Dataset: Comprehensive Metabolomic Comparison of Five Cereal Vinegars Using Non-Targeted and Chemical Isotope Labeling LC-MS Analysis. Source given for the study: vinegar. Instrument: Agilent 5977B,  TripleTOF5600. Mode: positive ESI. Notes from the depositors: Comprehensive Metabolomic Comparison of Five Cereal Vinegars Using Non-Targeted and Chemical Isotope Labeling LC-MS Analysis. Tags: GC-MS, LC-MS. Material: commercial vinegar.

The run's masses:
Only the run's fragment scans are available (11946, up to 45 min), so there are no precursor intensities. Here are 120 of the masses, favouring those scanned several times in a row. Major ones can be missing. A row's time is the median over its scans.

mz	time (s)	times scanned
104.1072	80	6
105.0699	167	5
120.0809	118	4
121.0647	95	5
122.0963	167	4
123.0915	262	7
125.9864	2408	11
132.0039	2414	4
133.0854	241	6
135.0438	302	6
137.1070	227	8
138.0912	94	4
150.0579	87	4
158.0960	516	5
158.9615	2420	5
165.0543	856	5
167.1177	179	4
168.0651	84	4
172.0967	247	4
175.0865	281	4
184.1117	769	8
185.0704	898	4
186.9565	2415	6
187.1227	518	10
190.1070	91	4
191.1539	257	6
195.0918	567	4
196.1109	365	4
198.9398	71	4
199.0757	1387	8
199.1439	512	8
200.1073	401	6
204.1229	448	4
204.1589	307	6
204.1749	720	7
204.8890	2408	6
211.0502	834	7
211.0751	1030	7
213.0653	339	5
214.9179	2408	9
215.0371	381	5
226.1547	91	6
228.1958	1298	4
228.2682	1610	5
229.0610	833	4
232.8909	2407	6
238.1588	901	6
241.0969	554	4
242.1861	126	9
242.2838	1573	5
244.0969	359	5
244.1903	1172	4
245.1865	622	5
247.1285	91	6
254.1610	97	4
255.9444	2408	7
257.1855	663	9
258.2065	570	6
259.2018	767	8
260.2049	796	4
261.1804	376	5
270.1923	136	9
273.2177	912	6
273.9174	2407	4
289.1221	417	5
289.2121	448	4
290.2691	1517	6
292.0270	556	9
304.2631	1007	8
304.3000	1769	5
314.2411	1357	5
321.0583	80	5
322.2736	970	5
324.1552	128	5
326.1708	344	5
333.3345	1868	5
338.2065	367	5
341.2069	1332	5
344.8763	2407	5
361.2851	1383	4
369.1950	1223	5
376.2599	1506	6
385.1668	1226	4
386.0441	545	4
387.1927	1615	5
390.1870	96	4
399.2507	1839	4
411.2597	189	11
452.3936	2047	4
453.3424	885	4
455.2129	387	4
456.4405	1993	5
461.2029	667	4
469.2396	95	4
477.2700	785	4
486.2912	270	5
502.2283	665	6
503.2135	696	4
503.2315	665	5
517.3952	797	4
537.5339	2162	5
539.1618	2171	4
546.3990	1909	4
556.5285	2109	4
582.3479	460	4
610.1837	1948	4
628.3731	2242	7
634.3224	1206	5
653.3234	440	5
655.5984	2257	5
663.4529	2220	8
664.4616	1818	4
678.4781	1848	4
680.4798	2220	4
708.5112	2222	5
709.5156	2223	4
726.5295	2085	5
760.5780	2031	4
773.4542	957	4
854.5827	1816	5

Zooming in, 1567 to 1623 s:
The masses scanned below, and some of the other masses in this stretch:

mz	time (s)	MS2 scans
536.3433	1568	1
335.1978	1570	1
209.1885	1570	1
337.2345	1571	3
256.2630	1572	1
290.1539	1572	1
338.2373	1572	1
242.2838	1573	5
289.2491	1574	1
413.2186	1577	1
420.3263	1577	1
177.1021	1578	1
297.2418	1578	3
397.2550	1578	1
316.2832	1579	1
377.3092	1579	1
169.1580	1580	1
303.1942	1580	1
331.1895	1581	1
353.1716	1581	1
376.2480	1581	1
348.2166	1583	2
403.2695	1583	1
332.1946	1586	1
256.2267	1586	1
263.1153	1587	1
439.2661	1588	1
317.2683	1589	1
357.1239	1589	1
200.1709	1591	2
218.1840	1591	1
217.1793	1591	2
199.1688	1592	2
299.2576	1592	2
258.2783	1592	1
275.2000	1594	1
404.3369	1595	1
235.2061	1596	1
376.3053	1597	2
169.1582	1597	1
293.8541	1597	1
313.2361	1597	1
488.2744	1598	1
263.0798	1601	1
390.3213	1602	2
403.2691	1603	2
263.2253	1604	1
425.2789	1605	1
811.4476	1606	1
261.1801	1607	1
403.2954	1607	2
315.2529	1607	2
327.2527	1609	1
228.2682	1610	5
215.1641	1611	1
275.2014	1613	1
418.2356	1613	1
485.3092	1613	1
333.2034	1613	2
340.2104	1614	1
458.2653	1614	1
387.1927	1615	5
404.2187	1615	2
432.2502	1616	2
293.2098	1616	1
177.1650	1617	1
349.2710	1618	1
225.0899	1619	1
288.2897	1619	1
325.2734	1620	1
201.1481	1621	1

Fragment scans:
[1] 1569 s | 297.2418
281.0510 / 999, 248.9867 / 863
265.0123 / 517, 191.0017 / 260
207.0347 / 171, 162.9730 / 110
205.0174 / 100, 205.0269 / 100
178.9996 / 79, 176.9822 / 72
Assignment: Likely siloxane background ion.

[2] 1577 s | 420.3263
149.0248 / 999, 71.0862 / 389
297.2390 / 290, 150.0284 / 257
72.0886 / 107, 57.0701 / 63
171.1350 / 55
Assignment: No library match. No confident formula. Low-mass fragments fit 71.0862 C5H11+, 57.0701 C4H9+.

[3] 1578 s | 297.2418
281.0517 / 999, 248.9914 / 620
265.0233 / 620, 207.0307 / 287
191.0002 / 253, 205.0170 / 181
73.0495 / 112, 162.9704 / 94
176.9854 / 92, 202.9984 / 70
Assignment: Likely siloxane background ion.

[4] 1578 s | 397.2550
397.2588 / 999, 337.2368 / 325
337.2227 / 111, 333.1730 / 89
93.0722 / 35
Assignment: Best ion formula, uncertain: C20H38NaO6+.
Peaks: 397.2588 = C20H38NaO6+ (precursor) | 337.2368 = C18H34NaO4+ loss of C2H4O2

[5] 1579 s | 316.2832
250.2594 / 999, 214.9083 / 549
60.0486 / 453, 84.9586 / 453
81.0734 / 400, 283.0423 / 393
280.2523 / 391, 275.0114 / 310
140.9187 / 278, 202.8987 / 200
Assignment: Best ion formula, uncertain: C18H38NO3+. A better scan would help confirm this. Much of the strong signal is not assigned to this ion.

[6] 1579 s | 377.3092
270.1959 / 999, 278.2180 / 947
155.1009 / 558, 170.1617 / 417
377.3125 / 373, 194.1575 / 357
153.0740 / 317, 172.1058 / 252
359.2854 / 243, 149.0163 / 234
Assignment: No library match. No confident formula.

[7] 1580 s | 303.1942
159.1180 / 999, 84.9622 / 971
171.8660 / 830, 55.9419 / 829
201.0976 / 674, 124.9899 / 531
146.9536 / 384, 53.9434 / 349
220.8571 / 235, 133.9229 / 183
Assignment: Best ion formula, uncertain: C19H27O3+.

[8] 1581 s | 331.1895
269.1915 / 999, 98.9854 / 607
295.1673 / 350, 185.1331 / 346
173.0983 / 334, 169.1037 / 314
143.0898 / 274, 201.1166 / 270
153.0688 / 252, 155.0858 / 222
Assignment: Likely formula C20H26O4 ([M+H]+, ion C20H27O4+).

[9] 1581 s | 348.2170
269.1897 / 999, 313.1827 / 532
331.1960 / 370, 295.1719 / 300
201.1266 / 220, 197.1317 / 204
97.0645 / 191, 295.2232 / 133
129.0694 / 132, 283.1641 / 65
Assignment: Likely formula C20H26O4 ([M+NH4]+, ion C20H30NO4+).
Peaks: 313.1827 = C20H25O3+ loss of H2O + NH3 | 295.1719 = C20H23O2+ loss of 2 H2O + NH3 | 269.1897 = C19H25O+ loss of CH5NO3 | 201.1266 = C14H17O+ | 197.1317 = C15H17+ | 129.0694 = C10H9+ | 97.0645 = C6H9O+

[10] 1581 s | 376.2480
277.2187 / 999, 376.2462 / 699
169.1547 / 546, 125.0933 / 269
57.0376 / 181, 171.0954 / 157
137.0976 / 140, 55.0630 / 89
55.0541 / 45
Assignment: Best ion formula, uncertain: C22H34NO4+.

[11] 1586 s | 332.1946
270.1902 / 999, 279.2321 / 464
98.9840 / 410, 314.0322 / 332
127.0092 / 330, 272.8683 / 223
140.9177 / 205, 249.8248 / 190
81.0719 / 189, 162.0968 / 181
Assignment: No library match. No confident formula.

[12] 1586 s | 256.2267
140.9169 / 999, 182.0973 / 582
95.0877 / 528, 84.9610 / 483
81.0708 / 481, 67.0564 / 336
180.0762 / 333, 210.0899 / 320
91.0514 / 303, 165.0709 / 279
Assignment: Best ion formula, uncertain: C15H30NO2+. A better scan would help confirm this. Much of the strong signal is not assigned to this ion.

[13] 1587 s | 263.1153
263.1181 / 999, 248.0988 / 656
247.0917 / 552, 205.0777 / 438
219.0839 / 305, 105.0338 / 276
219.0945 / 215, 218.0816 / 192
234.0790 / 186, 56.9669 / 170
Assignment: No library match. No confident formula.

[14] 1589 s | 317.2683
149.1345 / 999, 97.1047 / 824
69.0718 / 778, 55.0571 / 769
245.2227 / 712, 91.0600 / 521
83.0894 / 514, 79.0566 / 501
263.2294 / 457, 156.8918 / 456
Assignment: Ion formula C18H37O4+; adduct and structure open. Much of the strong signal is not assigned to this ion.

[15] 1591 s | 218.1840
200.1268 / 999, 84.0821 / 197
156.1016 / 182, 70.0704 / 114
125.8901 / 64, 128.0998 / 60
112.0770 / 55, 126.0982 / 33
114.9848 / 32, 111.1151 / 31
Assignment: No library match. No confident formula.

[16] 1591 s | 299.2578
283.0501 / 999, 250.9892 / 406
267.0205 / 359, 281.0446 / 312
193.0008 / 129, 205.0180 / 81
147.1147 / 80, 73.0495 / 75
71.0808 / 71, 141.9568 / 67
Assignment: Best ion formula, uncertain: C18H35O3+. A better scan would help confirm this. Much of the strong signal is not assigned to this ion.

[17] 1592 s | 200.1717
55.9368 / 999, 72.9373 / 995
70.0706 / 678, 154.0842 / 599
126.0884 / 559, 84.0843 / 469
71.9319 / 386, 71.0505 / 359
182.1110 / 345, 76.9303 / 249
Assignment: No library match. No confident formula.

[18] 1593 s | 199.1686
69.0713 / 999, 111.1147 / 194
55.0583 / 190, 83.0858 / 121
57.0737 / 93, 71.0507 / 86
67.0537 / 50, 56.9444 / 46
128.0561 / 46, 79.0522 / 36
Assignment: Ion formula C12H23O2+; adduct and structure open. A better scan would help confirm this.

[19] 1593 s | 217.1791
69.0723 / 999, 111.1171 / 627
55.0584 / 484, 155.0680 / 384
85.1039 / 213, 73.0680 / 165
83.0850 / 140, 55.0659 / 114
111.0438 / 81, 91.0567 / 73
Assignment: Likely formula C12H24O3 ([M+H]+, ion C12H25O3+). Much of the strong signal is not assigned to this ion.

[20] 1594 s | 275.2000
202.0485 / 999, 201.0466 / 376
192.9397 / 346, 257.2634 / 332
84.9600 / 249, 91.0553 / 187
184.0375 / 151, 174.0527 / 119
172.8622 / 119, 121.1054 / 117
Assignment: Best ion formula, uncertain: C18H27O2+.

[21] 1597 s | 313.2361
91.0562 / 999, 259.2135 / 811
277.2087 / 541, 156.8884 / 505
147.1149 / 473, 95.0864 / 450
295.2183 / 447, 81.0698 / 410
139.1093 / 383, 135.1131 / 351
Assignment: Best ion formula, uncertain: C18H33O4+. Much of the strong signal is not assigned to this ion.

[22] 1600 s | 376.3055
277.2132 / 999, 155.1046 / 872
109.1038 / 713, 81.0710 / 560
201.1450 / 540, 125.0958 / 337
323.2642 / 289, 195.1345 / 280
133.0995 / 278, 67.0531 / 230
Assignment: Ion formula C20H42NO5+; adduct and structure open. Much of the strong signal is not assigned to this ion.

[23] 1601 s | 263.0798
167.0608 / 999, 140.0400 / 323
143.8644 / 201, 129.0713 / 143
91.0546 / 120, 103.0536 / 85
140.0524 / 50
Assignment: Best ion formula, uncertain: C14H12N2NaO2+.
Peaks: 167.0608 = C11H7N2+ loss of C3H5NaO2 | 129.0713 = C10H9+ | 103.0536 = C8H7+ | 91.0546 = C7H7+
Ranked candidates for C14H12N2O2 [M+Na]+: CCOC(=O)c1cc2c(cn1)[nH]c1ccccc12 (49%) | not listed (51%)

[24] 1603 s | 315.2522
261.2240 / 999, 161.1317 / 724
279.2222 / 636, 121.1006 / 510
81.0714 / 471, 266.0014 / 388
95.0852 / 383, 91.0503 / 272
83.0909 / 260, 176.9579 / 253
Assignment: Best ion formula, uncertain: C18H35O4+. A better scan would help confirm this.

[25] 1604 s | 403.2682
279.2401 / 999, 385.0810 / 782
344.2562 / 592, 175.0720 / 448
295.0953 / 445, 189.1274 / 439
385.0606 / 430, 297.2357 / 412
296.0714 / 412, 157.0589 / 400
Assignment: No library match. No confident formula.

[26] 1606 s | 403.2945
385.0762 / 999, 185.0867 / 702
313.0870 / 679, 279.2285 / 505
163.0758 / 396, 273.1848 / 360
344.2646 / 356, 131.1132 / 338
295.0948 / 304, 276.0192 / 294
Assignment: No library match. No confident formula.

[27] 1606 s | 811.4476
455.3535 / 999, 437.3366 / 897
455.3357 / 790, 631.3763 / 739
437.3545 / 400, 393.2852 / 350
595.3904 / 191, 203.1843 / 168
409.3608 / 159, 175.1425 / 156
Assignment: Likely formula C42H66O15 ([M+H]+, ion C42H67O15+).

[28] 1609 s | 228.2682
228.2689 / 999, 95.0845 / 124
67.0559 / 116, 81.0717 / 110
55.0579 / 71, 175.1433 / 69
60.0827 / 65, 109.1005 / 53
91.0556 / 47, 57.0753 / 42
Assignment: Best ion formula, uncertain: C15H34N+.

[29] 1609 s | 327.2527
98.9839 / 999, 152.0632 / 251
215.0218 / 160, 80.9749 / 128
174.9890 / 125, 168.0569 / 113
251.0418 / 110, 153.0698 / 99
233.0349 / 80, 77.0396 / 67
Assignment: Best ion formula, uncertain: C19H35O4+. The call may need more than this one scan. Much of the strong signal is not assigned to this ion.

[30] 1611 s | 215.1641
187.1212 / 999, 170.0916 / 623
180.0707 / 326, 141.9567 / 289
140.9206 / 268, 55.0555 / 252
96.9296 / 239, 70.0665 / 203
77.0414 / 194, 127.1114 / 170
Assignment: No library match. No confident formula.

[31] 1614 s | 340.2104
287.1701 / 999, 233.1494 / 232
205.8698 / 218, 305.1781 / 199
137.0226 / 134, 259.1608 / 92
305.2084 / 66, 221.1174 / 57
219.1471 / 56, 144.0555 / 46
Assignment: Best ion formula, uncertain: C18H30NO5+.

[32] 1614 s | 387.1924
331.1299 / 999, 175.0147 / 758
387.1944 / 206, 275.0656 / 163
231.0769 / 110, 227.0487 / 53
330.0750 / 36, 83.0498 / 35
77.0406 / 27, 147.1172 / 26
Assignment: Best ion formula, uncertain: C21H27N2O5+.
Peaks: 387.1944 = C21H27N2O5+ (precursor) | 331.1299 = C17H19N2O5+ loss of C4H8 | 275.0656 = C13H11N2O5+ | 231.0769 = C12H11N2O3+

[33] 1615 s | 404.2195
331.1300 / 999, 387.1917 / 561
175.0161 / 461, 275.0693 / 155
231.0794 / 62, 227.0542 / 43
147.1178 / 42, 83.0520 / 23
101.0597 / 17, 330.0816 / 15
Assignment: Likely metal adduct ion.

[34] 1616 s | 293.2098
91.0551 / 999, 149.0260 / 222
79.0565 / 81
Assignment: Best ion formula, uncertain: C18H29O3+.
Peaks: 91.0551 = C7H7+

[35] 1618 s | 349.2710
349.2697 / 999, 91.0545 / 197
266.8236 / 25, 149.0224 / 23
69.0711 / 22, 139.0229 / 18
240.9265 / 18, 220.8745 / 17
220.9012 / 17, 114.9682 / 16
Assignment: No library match. Tentative formulas, best first: C22H37O3+, score 0.13. Low-mass fragments fit 91.0545 C7H7+, 69.0711 C5H9+. Possible markers: 91.0545 (benzyl or tropylium).

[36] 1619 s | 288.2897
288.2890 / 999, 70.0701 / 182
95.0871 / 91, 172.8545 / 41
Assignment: Best ion formula, uncertain: C17H38NO2+. A better scan would help confirm this.

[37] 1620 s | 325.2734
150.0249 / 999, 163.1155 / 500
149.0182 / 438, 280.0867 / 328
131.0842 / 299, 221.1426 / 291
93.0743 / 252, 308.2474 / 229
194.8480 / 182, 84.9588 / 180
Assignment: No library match. No confident formula. Mass differences fit NH3 to 308.2474.

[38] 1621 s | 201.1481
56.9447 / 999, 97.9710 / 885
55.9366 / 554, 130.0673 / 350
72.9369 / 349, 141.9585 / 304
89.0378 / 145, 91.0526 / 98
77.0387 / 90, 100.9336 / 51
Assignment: Likely inorganic or metal-containing ion.

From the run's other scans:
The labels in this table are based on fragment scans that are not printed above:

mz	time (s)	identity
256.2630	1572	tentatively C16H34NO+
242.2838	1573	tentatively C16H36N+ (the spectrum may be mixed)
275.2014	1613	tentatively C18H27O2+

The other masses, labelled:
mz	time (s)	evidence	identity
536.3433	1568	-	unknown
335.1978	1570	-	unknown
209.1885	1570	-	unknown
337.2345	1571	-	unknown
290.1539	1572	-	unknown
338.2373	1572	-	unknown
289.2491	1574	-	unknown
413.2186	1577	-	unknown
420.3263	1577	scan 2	unknown
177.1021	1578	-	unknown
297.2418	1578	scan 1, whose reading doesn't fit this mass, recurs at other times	unknown (perhaps background, or a peak's tail)
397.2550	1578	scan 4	tentatively C20H38NaO6+
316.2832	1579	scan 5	tentatively C18H38NO3+ (the spectrum may be mixed)
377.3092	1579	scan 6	unknown
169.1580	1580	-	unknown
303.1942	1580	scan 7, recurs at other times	tentatively C19H27O3+ (perhaps background, or a peak's tail)
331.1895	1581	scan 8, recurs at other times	probably C20H26O4 [M+H]+ (perhaps background, or a peak's tail)
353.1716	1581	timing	probably [M+Na]+ of the molecule that gives 348.2166 (C20H26O4)
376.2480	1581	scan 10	tentatively C22H34NO4+
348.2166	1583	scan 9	probably C20H26O4 [M+NH4]+
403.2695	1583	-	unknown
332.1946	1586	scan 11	unknown
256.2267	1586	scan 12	tentatively C15H30NO2+ (the spectrum may be mixed)
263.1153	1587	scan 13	unknown
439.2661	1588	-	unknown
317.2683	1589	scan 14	probably C18H37O4+ (the spectrum may be mixed)
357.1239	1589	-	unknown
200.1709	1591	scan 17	unknown
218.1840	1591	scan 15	unknown
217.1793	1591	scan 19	probably C12H24O3 [M+H]+ (the spectrum may be mixed)
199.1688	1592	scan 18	probably C12H23O2+
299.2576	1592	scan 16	tentatively C18H35O3+ (the spectrum may be mixed)
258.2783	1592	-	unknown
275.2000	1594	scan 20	tentatively C18H27O2+
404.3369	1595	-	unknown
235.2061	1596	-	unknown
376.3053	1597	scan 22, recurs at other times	probably C20H42NO5+ (the spectrum may be mixed) (perhaps background, or a peak's tail)
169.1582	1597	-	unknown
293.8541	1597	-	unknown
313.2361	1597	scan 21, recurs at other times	tentatively C18H33O4+ (the spectrum may be mixed) (perhaps background, or a peak's tail)
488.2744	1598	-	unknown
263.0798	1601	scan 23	tentatively C14H12N2NaO2+
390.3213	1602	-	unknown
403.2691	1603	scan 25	unknown
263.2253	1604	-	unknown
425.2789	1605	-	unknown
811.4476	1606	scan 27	probably C42H66O15 [M+H]+
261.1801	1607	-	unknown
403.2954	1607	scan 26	unknown
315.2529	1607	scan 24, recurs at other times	tentatively C18H35O4+ (perhaps background, or a peak's tail)
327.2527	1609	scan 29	tentatively C19H35O4+ (the spectrum may be mixed)
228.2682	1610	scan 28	tentatively C15H34N+
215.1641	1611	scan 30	unknown
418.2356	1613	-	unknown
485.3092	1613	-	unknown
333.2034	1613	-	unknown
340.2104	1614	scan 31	tentatively C18H30NO5+
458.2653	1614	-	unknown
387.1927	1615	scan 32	tentatively C21H27N2O5+
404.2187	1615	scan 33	probably a metal adduct ion
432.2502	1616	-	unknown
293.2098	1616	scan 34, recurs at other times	tentatively C18H29O3+ (perhaps background, or a peak's tail)
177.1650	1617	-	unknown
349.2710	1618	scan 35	unknown
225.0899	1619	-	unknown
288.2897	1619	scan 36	tentatively C17H38NO2+
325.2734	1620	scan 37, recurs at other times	unknown (perhaps background, or a peak's tail)
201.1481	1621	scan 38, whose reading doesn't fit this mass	unknown

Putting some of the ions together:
- At 1583 s, 2 masses probably come from one molecule, C20H26O4: 348.2166 [M+NH4]+ and 353.1716 [M+Na]+.